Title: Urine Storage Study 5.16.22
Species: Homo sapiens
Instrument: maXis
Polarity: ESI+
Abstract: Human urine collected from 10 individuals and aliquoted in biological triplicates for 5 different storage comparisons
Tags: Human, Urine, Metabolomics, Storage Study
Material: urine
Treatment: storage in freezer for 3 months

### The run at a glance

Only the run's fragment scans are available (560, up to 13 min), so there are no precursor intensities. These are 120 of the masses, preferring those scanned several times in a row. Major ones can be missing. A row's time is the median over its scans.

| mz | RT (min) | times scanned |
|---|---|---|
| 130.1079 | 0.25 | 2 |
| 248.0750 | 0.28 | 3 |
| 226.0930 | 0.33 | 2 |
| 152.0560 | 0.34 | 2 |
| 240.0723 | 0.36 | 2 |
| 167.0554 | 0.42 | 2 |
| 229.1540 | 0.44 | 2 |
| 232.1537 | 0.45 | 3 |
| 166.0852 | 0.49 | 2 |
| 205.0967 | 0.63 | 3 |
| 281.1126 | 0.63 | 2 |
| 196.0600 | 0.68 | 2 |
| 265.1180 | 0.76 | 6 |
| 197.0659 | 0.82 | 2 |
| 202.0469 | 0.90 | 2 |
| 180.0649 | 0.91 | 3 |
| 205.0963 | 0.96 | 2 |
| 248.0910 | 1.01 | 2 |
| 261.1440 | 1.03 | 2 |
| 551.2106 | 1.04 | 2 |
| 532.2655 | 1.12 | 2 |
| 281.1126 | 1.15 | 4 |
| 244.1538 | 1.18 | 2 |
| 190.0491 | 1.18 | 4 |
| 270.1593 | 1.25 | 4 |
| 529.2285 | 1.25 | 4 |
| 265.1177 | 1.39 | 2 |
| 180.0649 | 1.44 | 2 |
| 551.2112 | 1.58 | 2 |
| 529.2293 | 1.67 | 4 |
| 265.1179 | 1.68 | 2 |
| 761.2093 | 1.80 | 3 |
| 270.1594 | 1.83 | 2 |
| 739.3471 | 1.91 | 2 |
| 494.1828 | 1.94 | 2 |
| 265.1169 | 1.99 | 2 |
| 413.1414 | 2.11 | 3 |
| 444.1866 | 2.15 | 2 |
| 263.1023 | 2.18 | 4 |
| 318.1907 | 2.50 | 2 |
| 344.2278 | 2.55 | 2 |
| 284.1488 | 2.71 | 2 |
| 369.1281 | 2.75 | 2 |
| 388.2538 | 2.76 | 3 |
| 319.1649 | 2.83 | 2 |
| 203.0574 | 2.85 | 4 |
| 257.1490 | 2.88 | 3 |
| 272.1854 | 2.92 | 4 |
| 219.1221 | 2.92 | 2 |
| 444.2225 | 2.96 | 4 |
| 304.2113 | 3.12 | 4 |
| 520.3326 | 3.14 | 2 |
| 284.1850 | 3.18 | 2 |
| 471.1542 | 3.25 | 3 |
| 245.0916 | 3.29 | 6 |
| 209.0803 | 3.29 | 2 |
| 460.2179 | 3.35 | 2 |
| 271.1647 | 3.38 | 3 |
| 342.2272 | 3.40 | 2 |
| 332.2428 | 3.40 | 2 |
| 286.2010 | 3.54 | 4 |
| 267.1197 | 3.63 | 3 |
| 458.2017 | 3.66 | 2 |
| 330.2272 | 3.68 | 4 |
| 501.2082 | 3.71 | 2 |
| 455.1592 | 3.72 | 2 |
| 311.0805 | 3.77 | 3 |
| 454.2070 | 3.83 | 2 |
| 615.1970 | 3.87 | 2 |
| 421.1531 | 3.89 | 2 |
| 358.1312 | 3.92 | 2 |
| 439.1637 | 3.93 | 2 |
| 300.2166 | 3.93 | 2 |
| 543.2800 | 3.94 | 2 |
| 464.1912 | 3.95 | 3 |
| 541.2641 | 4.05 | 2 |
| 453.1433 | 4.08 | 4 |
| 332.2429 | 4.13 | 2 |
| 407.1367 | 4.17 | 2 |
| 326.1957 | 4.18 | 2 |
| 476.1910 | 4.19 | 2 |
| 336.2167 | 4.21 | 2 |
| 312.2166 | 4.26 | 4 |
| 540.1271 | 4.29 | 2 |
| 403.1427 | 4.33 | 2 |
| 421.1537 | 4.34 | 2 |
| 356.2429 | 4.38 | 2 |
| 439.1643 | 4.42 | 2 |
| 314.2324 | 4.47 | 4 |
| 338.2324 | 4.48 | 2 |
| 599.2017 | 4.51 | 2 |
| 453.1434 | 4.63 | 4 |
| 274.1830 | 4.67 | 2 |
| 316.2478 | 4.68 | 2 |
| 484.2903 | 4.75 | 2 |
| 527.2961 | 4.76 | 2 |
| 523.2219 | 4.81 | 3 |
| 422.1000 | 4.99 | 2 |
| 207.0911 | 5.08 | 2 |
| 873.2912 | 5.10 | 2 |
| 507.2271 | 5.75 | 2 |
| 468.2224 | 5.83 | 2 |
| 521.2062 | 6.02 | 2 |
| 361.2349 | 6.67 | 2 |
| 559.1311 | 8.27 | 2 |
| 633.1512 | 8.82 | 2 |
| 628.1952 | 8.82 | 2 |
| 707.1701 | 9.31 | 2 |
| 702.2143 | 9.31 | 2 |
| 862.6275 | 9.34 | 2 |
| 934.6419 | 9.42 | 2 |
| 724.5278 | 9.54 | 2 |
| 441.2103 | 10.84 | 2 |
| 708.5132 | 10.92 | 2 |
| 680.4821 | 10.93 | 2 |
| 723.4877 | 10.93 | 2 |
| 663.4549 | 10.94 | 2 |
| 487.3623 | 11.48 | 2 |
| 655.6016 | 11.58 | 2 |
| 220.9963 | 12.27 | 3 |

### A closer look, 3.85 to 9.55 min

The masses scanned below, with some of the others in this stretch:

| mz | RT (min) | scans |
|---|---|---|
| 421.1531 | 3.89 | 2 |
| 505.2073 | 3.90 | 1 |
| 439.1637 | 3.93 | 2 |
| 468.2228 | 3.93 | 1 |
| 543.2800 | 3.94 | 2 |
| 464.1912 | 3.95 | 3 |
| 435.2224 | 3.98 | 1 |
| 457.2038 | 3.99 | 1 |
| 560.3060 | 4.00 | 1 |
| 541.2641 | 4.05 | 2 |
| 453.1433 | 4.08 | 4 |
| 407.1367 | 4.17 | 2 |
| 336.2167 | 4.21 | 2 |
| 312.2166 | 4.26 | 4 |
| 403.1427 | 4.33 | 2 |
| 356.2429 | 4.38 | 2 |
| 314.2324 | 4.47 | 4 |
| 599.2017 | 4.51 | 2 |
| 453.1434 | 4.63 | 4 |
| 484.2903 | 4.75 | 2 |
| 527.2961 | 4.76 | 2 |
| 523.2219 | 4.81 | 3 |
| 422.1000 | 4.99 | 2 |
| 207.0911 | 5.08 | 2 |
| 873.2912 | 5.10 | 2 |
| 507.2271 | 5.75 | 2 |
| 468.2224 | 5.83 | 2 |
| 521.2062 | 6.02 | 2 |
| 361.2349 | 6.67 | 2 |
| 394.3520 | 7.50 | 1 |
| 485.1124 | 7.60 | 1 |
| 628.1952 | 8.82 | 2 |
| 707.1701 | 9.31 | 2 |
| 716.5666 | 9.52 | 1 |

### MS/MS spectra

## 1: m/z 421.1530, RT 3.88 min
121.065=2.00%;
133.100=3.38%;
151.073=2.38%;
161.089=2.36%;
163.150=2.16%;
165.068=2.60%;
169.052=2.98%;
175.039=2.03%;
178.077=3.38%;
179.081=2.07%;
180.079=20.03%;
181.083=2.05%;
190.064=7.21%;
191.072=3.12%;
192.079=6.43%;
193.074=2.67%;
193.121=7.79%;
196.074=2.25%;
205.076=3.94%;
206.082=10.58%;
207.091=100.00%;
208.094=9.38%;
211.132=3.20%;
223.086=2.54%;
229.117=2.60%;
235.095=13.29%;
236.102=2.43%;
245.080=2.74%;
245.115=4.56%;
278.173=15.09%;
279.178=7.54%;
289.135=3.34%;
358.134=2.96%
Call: Likely Losartan Carboxaldehyde, CCCCc1nc(Cl)c(C=O)n1Cc1ccc(-c2ccccc2-c2nn[nH]n2)cc1 (C22H21ClN6O, [M+H]+). Estimated probability 0.79.
Peak formulas, by exact mass:
  180.079 = C13H10N+
  190.064 = C14H8N+
  192.079 = C14H10N+
  206.082 = C14H10N2+•
  235.095 = C14H11N4+ from *Cc1ccc(-c2ccccc2-c2nn[nH]n2)cc1
Possible structures for C22H21ClN6O [M+H]+ (probability):
  79% Losartan Carboxaldehyde, CCCCc1nc(Cl)c(C=O)n1Cc1ccc(-c2ccccc2-c2nn[nH]n2)cc1
  21% none of these

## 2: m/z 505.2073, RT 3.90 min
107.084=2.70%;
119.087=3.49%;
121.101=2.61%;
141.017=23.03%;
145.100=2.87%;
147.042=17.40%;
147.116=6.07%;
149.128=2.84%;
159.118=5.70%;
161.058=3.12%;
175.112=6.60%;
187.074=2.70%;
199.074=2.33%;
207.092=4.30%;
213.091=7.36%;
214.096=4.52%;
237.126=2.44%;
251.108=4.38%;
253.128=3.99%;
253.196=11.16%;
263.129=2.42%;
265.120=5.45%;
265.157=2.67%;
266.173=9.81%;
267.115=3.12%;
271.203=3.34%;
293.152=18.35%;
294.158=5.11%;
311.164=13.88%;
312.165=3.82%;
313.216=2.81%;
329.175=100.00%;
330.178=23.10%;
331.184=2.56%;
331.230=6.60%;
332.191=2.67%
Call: Likely formula C26H32O10 ([M+H]+, ion C26H33O10+). Estimated probability 0.90.
Peak formulas, by exact mass:
  141.017 = C6H5O4+
  147.042 = C9H7O2+
  147.116 = C11H15+
  175.112 = C12H15O+
  213.091 = C14H13O2+
  265.120 = C18H17O2+
  293.152 = C20H21O2+
  311.164 = C20H23O3+ loss of C6H10O7
  329.175 = C20H25O4+ loss of C6H8O6

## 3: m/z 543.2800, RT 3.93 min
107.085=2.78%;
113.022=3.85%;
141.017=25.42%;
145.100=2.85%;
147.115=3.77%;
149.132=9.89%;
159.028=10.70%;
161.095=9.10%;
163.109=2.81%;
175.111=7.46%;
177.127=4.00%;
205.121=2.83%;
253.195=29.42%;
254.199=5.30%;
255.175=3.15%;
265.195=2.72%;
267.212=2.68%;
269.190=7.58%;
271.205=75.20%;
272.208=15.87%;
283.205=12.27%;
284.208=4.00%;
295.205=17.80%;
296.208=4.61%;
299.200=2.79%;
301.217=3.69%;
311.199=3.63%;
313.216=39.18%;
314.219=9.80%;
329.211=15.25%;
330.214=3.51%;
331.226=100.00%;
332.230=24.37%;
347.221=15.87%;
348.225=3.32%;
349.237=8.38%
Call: Likely formula C27H42O11 ([M+H]+, ion C27H43O11+). Estimated probability 0.94.
Peak formulas, by exact mass:
  141.017 = C6H5O4+
  149.132 = C11H17+
  159.028 = C6H7O5+
  161.095 = C11H13O+
  175.111 = C12H15O+
  177.127 = C12H17O+
  253.195 = C19H25+
  269.190 = C19H25O+
  271.205 = C19H27O+
  283.205 = C20H27O+
  295.205 = C21H27O+
  313.216 = C21H29O2+
  329.211 = C21H29O3+
  331.226 = C21H31O3+
  347.221 = C21H31O4+ loss of C6H12O7
  349.237 = C21H33O4+ loss of C6H10O7
Possible structures for C27H42O11 [M+H]+ (probability):
  23% CC12CCC(OC3OC(C(=O)O)C(O)C(O)C3O)CC1CCC1C2C(=O)CC2(C)C1CCC2(O)C(O)CO
  13% Cortolone-3-glucuronide, CC12CC(OC3OC(C(=O)O)C(O)C(O)C3O)CCC1CCC1C2C(=O)CC2(C)C1CCC2(O)C(O)CO
  5% CC12CCC(O)CC1CCC1C2C(O)CC2(C)C1CCC2(O)C(=O)COC1OC(C(=O)O)C(O)C(O)C1O
  59% none of these

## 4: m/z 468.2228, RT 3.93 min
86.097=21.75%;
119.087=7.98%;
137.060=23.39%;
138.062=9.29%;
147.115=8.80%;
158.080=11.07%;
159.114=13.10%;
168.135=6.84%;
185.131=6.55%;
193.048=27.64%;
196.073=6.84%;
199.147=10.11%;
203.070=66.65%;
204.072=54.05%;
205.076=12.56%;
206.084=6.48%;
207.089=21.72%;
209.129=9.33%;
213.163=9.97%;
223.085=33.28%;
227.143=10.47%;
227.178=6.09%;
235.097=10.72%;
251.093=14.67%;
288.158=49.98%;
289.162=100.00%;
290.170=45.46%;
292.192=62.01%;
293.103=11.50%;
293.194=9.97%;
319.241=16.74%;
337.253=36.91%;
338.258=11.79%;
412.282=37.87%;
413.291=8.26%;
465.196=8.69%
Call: Likely formula C23H33NO9 ([M+H]+, ion C23H34NO9+). This scan alone may not settle the call. Estimated probability 0.84.
Peak formulas, by exact mass:
  86.097 = C5H12N+
  137.060 = C8H9O2+
  147.115 = C11H15+
  158.080 = C7H12NO3+
  185.131 = C14H17+
  193.048 = C10H9O4+
  199.147 = C15H19+
  203.070 = C12H11O3+
  213.163 = C16H21+
  227.143 = C16H19O+
  227.178 = C17H23+
  235.097 = C16H13NO+•
  251.093 = C16H13NO2+•
  288.158 = C17H22NO3+ loss of C6H12O6
  289.162 = C14H25O6+ loss of C9H9NO3
Possible structures for C23H33NO9 [M+H]+ (probability):
  16% COc1cc(CCCCC(=O)N2CCCCC2)ccc1OC1OC(C(=O)O)C(O)C(O)C1O (in silico)
  84% none of these

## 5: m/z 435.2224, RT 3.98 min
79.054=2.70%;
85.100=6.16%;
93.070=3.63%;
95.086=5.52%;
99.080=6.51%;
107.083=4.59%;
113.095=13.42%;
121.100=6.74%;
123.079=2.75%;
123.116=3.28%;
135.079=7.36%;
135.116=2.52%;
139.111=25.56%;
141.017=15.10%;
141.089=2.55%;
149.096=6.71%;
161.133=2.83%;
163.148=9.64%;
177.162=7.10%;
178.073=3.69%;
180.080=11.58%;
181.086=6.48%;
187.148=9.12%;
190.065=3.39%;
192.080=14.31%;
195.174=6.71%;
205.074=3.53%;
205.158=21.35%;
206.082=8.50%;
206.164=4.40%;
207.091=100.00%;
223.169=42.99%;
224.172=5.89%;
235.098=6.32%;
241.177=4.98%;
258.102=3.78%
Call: Tentative composition C20H35O10+. This scan alone may not settle the call.

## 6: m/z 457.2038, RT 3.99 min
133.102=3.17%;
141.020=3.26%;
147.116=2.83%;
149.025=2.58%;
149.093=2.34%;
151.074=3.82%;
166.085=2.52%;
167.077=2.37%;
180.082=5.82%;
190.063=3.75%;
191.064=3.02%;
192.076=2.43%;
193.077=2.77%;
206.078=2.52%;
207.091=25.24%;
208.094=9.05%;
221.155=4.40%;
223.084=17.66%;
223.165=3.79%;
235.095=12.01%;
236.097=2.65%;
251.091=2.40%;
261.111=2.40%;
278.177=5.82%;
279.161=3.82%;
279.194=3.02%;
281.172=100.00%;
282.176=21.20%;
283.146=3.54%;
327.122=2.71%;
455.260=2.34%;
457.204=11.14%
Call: Tentative composition C20H34NaO10+. Estimated probability 0.73.
Peak formulas, by exact mass:
  235.095 = C13H15O4+
  281.172 = C14H26NaO4+ loss of C6H8O6
  457.204 = precursor

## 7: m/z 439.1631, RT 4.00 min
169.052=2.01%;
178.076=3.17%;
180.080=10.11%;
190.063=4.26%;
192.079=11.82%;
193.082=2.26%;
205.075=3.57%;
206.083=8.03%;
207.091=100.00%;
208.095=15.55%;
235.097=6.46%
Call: Tentatively CC(O)CCc1nc(Cl)c(CO)n1Cc1ccc(-c2ccccc2-c2nn[nH]n2)cc1 or a related isomer (C22H23ClN6O2, [M+H]+). Estimated probability 0.52.
Peak formulas, by exact mass:
  180.080 = C13H10N+
  190.063 = C14H8N+
Possible structures for C22H23ClN6O2 [M+H]+ (probability):
  41% CC(O)CCc1nc(Cl)c(CO)n1Cc1ccc(-c2ccccc2-c2nn[nH]n2)cc1
  6% CCCC(O)c1nc(Cl)c(CO)n1Cc1ccc(-c2ccccc2-c2nn[nH]n2)cc1
  53% none of these

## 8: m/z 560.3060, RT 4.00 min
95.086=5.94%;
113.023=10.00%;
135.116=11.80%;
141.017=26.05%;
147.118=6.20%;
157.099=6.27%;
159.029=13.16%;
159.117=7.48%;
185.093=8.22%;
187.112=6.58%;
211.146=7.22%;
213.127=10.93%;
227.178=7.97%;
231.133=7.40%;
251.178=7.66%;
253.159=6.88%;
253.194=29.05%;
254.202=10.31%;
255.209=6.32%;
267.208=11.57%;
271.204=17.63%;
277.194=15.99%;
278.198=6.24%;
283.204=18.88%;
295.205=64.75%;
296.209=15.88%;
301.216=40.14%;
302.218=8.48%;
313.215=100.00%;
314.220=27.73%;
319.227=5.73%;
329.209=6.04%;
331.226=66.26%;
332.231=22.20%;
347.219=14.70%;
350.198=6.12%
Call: Elutes with scan 3, and the two masses fit one molecule, C27H42O11, as [M+H]+ there and [M+NH4]+ here. So this ion is probably C27H46NO11+.
Peak formulas, by exact mass:
  113.023 = C5H5O3+
  135.116 = C10H15+
  141.017 = C6H5O4+
  157.099 = C12H13+
  159.029 = C6H7O5+
  159.117 = C12H15+
  211.146 = C16H19+
  213.127 = C15H17O+
  227.178 = C17H23+
  251.178 = C19H23+
  253.159 = C18H21O+
  253.194 = C19H25+
  254.202 = C19H26+•
  255.209 = C19H27+
  267.208 = C20H27+
  271.204 = C19H27O+
  277.194 = C21H25+
  283.204 = C20H27O+
  295.205 = C21H27O+
  319.227 = C20H31O3+
  331.226 = C21H31O3+
  347.219 = C21H31O4+
Possible structures for C27H42O11 [M+NH4]+ (probability):
  12% CC12CCC(OC3OC(C(=O)O)C(O)C(O)C3O)CC1CCC1C2C(O)CC2(C)C1CCC2(O)C(=O)CO
  9% Cortolone-3-glucuronide, CC12CC(OC3OC(C(=O)O)C(O)C(O)C3O)CCC1CCC1C2C(=O)CC2(C)C1CCC2(O)C(O)CO
  79% none of these

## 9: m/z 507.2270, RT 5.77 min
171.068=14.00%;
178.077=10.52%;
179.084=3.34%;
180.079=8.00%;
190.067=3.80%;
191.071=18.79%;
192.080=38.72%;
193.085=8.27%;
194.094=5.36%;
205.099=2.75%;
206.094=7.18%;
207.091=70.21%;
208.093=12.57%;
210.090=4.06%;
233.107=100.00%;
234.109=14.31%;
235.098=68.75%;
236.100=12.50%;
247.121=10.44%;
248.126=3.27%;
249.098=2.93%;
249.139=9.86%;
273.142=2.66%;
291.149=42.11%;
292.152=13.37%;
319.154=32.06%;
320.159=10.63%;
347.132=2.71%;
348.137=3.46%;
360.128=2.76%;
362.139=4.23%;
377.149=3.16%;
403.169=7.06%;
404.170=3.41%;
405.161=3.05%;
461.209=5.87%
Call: Likely formula C27H31ClN6O2 ([M+H]+, ion C27H32ClN6O2+). Estimated probability 0.98.
Peak formulas, by exact mass:
  171.068 = C8H12ClN2+
  178.077 = C14H10+•
  192.080 = C14H10N+
  210.090 = C14H12NO+
  247.121 = C17H15N2+
  362.139 = C22H21ClN3+ loss of C5H11N3O2
  403.169 = C24H24ClN4+ loss of C3H8N2O2

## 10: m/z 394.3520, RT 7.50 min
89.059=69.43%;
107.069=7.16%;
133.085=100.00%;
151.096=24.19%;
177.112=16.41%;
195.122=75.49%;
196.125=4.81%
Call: Likely formula C21H44O5 ([M+NH4]+, ion C21H48NO5+). Estimated probability 0.98.
Peak formulas, by exact mass:
  107.069 = C4H11O3+
  151.096 = C6H15O4+
  195.122 = C8H19O5+ loss of C13H29N
Possible structures for C21H44O5 [M+NH4]+ (probability):
  13% 2-[2-[2-(2-tridecoxyethoxy)ethoxy]ethoxy]ethanol, CCCCCCCCCCCCCOCCOCCOCCOCCO
  6% 2-[2-[2-(2-tridecan-7-yloxyethoxy)ethoxy]ethoxy]ethanol, CCCCCCC(CCCCCC)OCCOCCOCCOCCO
  4% CCCCCCCCCCCC(C)OCCOCCOCCOCCO (in silico)
  77% none of these

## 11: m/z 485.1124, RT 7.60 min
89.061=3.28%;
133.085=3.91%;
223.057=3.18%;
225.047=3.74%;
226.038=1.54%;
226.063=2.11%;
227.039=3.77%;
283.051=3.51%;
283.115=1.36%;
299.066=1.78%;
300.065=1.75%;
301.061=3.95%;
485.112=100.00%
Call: The ion is C23H21F3N2NaO3S+. This ion alone may not settle the call. Estimated probability 0.90.

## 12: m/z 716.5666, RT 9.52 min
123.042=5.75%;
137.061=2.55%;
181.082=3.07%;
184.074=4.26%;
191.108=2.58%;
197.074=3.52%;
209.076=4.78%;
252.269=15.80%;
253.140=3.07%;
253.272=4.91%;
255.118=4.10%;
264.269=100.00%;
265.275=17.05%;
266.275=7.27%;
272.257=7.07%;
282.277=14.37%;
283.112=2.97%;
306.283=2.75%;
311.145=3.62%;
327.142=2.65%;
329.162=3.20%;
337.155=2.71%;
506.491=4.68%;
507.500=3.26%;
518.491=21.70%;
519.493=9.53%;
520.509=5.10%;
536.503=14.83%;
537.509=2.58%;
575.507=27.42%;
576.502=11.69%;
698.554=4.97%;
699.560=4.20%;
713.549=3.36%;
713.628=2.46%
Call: [M+H]+ of C40H77NO9. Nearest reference: HexCer 34:1;O3; the fit is partial.
Peak formulas, by exact mass:
  264.269 = C18H34N+
  272.257 = C16H34NO2+
  282.277 = C18H36NO+
  506.491 = C33H64NO2+
  518.491 = C34H64NO2+ loss of C6H14O7
  520.509 = C34H66NO2+ loss of C6H12O7
  536.503 = C34H66NO3+ loss of C6H12O6

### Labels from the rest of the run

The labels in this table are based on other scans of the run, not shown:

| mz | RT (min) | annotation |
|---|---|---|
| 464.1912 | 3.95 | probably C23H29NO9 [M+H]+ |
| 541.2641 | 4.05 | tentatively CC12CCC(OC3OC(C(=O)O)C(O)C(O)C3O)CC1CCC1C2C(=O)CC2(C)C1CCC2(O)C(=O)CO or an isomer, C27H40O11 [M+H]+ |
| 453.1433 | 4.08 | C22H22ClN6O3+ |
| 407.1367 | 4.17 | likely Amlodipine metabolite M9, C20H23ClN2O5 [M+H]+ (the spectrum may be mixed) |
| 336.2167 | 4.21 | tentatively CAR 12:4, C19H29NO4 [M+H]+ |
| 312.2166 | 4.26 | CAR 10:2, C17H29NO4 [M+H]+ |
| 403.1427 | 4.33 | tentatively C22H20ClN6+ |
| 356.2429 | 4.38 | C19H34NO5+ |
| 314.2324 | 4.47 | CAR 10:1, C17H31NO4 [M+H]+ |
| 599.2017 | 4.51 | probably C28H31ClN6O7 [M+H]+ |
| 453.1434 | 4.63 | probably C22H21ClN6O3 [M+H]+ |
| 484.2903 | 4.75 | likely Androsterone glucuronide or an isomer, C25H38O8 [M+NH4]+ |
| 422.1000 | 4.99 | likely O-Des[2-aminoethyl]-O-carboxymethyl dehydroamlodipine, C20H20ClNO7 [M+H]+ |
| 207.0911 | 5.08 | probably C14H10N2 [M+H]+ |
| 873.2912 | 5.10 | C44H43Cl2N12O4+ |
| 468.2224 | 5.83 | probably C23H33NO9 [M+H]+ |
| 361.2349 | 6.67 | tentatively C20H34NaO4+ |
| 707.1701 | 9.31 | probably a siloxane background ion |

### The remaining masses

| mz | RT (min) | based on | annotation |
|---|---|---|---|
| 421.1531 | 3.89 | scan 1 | likely Losartan Carboxaldehyde, C22H21ClN6O [M+H]+ |
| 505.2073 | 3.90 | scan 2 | probably C26H32O10 [M+H]+ |
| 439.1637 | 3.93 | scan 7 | tentatively CC(O)CCc1nc(Cl)c(CO)n1Cc1ccc(-c2ccccc2-c2nn[nH]n2)cc1 or an isomer, C22H23ClN6O2 [M+H]+ |
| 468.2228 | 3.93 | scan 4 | probably C23H33NO9 [M+H]+ |
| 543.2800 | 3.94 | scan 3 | probably C27H42O11 [M+H]+ |
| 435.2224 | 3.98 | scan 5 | tentatively C20H35O10+ |
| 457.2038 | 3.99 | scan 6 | tentatively C20H34NaO10+ |
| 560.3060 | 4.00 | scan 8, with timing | probably [M+NH4]+ of the molecule that gives 543.2800 (C27H42O11) |
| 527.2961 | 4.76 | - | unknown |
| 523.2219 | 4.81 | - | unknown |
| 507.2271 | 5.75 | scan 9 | probably C27H31ClN6O2 [M+H]+ |
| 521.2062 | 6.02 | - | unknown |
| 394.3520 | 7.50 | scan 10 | probably C21H44O5 [M+NH4]+ |
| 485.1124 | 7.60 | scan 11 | probably C23H21F3N2NaO3S+ |
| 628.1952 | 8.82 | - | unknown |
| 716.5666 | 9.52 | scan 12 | tentatively HexCer 34:1;O3 or an isomer, C40H77NO9 [M+H]+ |

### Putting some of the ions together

- At 3.94 min, 2 masses probably come from one molecule, C27H42O11: 543.2800 [M+H]+ and 560.3060 [M+NH4]+.